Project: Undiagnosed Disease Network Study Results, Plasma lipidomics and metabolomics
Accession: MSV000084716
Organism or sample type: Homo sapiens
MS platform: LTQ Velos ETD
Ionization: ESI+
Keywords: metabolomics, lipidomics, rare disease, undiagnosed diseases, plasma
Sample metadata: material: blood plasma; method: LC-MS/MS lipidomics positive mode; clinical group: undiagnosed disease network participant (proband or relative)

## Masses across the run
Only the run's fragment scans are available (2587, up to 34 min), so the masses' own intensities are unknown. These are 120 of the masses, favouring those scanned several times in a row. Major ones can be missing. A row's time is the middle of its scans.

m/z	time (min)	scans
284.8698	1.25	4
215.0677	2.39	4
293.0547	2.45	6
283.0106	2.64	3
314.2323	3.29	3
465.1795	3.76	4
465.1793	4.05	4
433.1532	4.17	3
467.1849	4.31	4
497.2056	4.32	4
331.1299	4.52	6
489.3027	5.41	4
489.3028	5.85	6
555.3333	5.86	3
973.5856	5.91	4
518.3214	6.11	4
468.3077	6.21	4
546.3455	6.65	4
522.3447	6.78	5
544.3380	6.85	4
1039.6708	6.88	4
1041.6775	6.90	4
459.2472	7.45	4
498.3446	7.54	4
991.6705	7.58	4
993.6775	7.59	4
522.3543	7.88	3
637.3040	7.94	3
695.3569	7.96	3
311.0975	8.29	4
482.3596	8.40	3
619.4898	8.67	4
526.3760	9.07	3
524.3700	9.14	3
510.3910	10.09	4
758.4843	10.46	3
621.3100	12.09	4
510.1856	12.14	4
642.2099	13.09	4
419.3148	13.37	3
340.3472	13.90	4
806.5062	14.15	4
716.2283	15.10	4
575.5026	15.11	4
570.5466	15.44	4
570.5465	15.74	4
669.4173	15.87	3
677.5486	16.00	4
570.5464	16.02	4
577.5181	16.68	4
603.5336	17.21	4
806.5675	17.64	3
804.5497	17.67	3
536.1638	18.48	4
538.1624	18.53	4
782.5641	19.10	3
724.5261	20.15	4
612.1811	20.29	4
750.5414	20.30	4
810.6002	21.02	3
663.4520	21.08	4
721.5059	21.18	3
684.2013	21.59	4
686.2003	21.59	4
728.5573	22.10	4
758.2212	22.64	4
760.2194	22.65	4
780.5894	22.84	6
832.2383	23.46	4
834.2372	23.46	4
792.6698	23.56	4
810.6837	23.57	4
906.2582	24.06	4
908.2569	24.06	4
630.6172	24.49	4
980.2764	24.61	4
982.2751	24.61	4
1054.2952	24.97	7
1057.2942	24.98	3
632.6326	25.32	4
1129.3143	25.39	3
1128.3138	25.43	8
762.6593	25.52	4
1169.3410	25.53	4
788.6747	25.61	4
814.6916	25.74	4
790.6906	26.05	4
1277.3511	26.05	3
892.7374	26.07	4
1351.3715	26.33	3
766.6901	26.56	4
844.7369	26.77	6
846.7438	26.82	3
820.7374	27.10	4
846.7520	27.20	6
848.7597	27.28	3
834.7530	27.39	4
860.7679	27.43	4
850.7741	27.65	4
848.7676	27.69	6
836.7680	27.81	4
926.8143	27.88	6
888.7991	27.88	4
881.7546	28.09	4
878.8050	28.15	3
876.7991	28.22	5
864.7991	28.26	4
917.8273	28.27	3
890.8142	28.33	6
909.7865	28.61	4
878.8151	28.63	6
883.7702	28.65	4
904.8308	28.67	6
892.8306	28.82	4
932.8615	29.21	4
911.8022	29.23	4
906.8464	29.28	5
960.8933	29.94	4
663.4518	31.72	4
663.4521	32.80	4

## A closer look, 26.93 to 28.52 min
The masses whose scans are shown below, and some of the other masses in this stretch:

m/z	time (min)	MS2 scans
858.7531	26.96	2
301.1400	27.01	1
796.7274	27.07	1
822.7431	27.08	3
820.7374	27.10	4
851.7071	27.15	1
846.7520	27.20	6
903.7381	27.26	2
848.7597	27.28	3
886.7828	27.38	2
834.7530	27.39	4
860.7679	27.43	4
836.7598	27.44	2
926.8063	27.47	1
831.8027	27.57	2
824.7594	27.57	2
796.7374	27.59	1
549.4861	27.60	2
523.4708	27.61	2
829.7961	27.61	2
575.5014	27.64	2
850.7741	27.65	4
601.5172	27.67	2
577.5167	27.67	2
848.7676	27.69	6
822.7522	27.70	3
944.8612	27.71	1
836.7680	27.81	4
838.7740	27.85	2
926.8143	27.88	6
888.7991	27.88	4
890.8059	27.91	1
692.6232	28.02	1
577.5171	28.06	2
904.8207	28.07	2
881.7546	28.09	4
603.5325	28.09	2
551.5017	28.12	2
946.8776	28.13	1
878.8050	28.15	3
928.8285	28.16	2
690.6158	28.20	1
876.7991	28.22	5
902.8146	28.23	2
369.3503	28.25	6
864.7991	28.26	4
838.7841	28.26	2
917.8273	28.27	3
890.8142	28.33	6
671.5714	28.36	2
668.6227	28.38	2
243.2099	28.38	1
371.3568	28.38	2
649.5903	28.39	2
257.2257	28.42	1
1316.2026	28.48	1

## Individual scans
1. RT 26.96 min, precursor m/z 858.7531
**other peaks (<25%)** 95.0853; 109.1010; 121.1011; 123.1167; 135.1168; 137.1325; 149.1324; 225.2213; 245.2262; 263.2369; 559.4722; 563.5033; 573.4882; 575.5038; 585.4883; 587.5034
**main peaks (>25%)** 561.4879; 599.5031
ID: triacylglycerol; TG 51:4; C54H96O6; [M+NH4]+.
Annotated peaks: 599.5031 C39H67O4+ | 587.5034 C38H67O4+ | 585.4883 C38H65O4+ | 575.5038 C37H67O4+ | 573.4882 C37H65O4+ | 563.5033 C36H67O4+ | 561.4879 C36H65O4+ | 559.4722 C36H63O4+ | 263.2369 C18H31O+ | 245.2262 C18H29+ | 225.2213 C15H29O+ | 149.1324 C11H17+ | 137.1325 C10H17+ | 135.1168 C10H15+ | 123.1167 C9H15+ | 121.1011 C9H13+ | 109.1010 C8H13+ | 95.0853 C7H11+

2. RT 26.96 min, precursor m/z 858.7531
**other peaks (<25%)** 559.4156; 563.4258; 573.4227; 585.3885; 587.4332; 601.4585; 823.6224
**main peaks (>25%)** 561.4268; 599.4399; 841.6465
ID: The ion is C54H100NO6+. A better scan would help confirm this. Much of the strong signal is not assigned to this ion.

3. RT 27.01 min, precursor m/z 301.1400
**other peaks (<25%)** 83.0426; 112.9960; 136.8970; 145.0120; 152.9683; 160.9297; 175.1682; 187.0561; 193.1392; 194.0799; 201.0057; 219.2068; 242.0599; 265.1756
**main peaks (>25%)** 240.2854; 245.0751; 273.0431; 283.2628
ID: Ion formula probably C16H22NaO4+.

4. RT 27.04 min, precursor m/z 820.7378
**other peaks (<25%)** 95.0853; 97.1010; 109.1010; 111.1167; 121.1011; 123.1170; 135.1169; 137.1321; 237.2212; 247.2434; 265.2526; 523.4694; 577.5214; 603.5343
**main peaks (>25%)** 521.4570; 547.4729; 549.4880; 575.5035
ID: [M+NH4]+ of TG 48:2, C51H94O6 (rule-based lipid annotation).
Annotated peaks: 603.5343 C39H71O4+ | 575.5035 C37H67O4+ | 549.4880 C35H65O4+ | 547.4729 C35H63O4+ | 521.4570 C33H61O4+ | 265.2526 C18H33O+ | 237.2212 C16H29O+ | 137.1321 C10H17+ | 135.1169 C10H15+ | 123.1170 C9H15+ | 121.1011 C9H13+ | 111.1167 C8H15+ | 109.1010 C8H13+ | 97.1010 C7H13+ | 95.0853 C7H11+

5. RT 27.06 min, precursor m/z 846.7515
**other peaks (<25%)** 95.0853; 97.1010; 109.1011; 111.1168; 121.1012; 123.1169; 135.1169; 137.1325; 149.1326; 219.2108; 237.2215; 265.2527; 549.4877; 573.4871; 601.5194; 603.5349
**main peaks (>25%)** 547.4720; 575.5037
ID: [M+NH4]+ of TG 50:3, C53H96O6 (rule-based lipid annotation).
Annotated peaks: 603.5349 C39H71O4+ | 601.5194 C39H69O4+ | 575.5037 C37H67O4+ | 573.4871 C37H65O4+ | 549.4877 C35H65O4+ | 547.4720 C35H63O4+ | 265.2527 C18H33O+ | 237.2215 C16H29O+ | 219.2108 C16H27+ | 149.1326 C11H17+ | 137.1325 C10H17+ | 135.1169 C10H15+ | 123.1169 C9H15+ | 121.1012 C9H13+ | 111.1168 C8H15+ | 109.1011 C8H13+ | 97.1010 C7H13+ | 95.0853 C7H11+

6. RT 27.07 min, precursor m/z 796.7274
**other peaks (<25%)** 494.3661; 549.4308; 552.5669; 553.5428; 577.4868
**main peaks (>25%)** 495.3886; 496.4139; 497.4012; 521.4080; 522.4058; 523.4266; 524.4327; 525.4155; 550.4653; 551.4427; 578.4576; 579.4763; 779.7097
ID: Ion formula probably C49H96NO6+. What was isolated is the M+2 isotope of that ion.

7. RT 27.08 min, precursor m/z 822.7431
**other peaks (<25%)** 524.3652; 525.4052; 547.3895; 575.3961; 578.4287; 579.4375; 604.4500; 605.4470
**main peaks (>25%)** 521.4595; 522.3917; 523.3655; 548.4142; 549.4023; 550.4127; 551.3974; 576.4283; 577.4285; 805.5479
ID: Ion formula probably C51H98NO6+. What was isolated is the M+2 isotope of that ion.

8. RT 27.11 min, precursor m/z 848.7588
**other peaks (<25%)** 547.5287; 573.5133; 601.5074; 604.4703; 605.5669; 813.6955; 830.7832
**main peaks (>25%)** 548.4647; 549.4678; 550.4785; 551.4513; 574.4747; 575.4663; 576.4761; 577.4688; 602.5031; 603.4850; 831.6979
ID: The ion is C53H100NO6+. What was isolated is the M+2 isotope of that ion.

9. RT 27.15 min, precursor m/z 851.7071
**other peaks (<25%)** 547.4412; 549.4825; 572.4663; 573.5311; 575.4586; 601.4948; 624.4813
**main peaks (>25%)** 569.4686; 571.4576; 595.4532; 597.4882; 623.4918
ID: Appears at about the same time as scan 5, and together they fit one molecule, C53H96O6, as [M+NH4]+ there and [M+Na]+ here. The ion is then C53H96NaO6+.

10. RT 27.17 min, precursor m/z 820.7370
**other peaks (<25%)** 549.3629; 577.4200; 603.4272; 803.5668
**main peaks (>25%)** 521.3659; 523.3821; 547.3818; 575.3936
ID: The ion is C51H98NO6+. A better scan would help confirm this. Much of the strong signal is not assigned to this ion.

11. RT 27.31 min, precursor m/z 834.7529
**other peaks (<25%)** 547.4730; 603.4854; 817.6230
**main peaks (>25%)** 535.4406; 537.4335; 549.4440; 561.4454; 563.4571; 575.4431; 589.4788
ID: Ion formula probably C52H100NO6+.

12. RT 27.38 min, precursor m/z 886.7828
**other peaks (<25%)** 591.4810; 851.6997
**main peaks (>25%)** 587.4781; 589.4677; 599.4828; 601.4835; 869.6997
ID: Ion formula probably C56H104NO6+. Much of the strong signal is not assigned to this ion.

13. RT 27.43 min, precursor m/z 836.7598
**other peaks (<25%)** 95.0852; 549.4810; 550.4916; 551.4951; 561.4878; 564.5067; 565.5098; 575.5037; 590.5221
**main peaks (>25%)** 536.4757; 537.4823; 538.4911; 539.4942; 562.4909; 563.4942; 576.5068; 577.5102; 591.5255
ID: The ion is C52H100NO6+. What was isolated is the M+2 isotope of that ion.

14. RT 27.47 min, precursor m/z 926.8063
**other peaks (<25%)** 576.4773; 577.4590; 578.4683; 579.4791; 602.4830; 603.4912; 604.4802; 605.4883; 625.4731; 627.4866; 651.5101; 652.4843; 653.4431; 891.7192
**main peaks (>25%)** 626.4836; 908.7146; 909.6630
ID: Ion formula probably C59H106NO6+. What was isolated is the M+2 isotope of that ion.

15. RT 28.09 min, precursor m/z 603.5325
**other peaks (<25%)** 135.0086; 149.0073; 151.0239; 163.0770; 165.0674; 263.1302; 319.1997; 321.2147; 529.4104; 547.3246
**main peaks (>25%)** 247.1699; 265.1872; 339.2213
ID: The ion is C39H71O4+. A better scan would help confirm this. Much of the strong signal is not assigned to this ion.

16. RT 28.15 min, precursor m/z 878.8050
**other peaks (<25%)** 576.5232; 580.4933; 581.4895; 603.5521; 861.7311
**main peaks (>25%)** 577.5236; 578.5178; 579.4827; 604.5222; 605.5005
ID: Ion formula probably C55H106NO6+. What was isolated is the M+2 isotope of that ion.

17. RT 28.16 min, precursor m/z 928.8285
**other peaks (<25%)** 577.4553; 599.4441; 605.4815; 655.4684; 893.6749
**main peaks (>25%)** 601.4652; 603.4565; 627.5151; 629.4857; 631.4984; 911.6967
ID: The ion is C59H110NO6+. A better scan would help confirm this. Much of the strong signal is not assigned to this ion.

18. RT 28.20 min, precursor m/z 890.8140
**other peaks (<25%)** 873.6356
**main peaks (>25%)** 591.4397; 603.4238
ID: Ion formula probably C56H108NO6+. Much of the strong signal is not assigned to this ion.

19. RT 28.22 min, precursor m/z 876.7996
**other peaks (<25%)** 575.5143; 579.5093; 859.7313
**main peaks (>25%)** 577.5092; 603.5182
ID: The ion is C55H106NO6+. A better scan would help confirm this.

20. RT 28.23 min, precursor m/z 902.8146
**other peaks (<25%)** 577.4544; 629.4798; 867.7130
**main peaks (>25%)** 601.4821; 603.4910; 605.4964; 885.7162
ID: The ion is C57H108NO6+. A better scan would help confirm this.

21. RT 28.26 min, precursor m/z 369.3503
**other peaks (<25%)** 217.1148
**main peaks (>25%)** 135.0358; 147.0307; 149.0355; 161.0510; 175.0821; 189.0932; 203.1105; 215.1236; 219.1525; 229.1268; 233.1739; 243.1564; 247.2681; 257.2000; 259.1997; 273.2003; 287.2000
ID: The ion is C27H45+. A better scan would help confirm this. Much of the strong signal is not assigned to this ion.

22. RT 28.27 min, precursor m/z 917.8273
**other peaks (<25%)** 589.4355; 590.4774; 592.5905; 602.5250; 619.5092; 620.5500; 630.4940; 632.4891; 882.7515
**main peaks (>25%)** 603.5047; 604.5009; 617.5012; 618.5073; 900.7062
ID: Ion formula probably C57H109N2O6+. This ion alone may not settle the call.
Annotated peaks: 618.5073 C38H68NO5+ | 617.5012 C38H67NO5+• | 590.4774 C36H64NO5+

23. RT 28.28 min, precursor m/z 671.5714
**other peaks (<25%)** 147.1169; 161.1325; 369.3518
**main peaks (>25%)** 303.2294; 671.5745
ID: A weak lead: CE 18:2, C45H76O2, [M+Na]+.
Annotated peaks: 671.5745 C45H76NaO2+ (precursor) | 369.3518 C27H45+ | 303.2294 C18H32NaO2+ | 161.1325 C12H17+ | 147.1169 C11H15+

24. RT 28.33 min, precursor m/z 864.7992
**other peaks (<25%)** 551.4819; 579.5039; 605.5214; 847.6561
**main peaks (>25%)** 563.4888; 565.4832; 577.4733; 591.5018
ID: Ion formula probably C54H106NO6+. A better scan would help confirm this. Much of the strong signal is not assigned to this ion.

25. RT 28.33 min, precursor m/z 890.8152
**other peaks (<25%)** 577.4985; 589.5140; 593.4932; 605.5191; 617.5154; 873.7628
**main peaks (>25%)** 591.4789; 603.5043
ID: Ion formula probably C56H108NO6+. Much of the strong signal is not assigned to this ion.

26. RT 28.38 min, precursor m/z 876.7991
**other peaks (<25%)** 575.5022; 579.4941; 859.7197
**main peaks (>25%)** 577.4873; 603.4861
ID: The ion is C55H106NO6+. A better scan would help confirm this.

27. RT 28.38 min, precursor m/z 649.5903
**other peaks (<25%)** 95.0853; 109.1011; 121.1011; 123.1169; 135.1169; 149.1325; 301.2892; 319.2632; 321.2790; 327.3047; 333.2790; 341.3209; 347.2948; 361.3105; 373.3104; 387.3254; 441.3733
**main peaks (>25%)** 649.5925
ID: Appears at about the same time as scan 23, and the two masses fit one molecule, C45H76O2, as [M+Na]+ there and [M+H]+ here. The ion is then C45H77O2+.
Annotated peaks: 649.5925 C45H77O2+ (precursor) | 441.3733 C30H49O2+ | 387.3254 C26H43O2+ | 373.3104 C25H41O2+ | 361.3105 C24H41O2+ | 347.2948 C23H39O2+ | 341.3209 C25H41+ | 333.2790 C22H37O2+ | 327.3047 C24H39+ | 321.2790 C21H37O2+ | 319.2632 C21H35O2+ | 301.2892 C22H37+ | 149.1325 C11H17+ | 135.1169 C10H15+ | 123.1169 C9H15+ | 121.1011 C9H13+ | 109.1011 C8H13+ | 95.0853 C7H11+

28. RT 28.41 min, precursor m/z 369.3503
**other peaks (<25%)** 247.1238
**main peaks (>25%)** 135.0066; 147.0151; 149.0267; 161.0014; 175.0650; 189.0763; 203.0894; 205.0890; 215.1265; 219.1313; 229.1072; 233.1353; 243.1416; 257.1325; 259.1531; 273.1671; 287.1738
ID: The ion is C27H45+. A better scan would help confirm this. Much of the strong signal is not assigned to this ion.

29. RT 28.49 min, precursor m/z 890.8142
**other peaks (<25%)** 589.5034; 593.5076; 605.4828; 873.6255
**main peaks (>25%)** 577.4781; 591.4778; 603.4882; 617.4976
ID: The ion is C56H108NO6+. A better scan would help confirm this. Much of the strong signal is not assigned to this ion.

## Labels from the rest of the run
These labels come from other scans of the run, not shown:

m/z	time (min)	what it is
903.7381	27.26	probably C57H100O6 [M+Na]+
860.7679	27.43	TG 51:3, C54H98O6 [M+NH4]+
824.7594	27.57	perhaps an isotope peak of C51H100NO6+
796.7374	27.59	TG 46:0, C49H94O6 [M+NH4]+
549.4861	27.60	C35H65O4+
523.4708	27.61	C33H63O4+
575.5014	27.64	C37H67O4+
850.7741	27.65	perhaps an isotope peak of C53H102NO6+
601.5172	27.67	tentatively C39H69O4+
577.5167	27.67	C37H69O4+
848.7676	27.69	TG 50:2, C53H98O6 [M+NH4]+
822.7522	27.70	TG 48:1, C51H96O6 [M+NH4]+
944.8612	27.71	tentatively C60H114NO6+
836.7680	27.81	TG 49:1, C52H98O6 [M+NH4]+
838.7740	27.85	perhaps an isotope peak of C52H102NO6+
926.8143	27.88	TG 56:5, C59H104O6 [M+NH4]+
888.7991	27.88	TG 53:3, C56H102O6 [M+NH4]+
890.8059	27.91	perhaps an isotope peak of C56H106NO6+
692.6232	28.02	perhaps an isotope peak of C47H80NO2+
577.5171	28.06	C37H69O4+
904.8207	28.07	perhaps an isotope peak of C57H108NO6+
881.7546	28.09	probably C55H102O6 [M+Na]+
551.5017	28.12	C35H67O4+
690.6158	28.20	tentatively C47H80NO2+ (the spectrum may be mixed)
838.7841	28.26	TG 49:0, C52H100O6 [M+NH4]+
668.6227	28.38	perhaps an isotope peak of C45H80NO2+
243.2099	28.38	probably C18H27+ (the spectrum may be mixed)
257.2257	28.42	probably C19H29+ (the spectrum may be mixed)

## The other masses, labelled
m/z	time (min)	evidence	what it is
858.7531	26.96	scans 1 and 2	TG 51:4, C54H96O6 [M+NH4]+
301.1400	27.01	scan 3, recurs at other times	tentatively C16H22NaO4+ (perhaps background, or a peak's tail)
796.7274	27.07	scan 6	perhaps an isotope peak of C49H96NO6+
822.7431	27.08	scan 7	perhaps an isotope peak of C51H98NO6+
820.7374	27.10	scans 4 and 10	TG 48:2, C51H94O6 [M+NH4]+
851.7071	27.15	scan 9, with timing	probably [M+Na]+ of the molecule that gives 846.7520 (TG 50:3)
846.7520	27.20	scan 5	TG 50:3, C53H96O6 [M+NH4]+
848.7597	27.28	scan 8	perhaps an isotope peak of C53H100NO6+
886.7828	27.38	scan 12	tentatively C56H104NO6+ (the spectrum may be mixed)
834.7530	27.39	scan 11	tentatively C52H100NO6+
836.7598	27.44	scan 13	perhaps an isotope peak of C52H100NO6+
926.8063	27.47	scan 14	perhaps an isotope peak of C59H106NO6+
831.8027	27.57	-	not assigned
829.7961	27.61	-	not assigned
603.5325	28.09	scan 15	probably C39H71O4+ (the spectrum may be mixed)
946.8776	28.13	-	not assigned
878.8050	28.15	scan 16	perhaps an isotope peak of C55H106NO6+
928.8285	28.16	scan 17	probably C59H110NO6+ (the spectrum may be mixed)
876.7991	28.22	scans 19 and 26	probably C55H106NO6+
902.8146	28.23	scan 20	probably C57H108NO6+
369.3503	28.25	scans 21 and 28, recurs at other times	probably C27H45+ (the spectrum may be mixed) (perhaps background, or a peak's tail)
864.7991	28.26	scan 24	tentatively C54H106NO6+ (the spectrum may be mixed)
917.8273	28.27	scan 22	tentatively C57H109N2O6+
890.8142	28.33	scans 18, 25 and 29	tentatively C56H108NO6+ (the spectrum may be mixed)
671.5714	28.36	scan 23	tentatively CE 18:2, C45H76O2 [M+Na]+
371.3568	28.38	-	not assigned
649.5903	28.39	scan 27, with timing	probably [M+H]+ of the molecule that gives 671.5714 (tentatively CE 18:2)
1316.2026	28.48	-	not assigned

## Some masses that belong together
- At 27.20 min, 2 masses probably come from one molecule, TG 50:3 (C53H96O6): 846.7520 [M+NH4]+ and 851.7071 [M+Na]+.
- At 28.36 min, 2 masses probably come from one molecule, tentatively CE 18:2 (C45H76O2): 671.5714 [M+Na]+ and 649.5903 [M+H]+.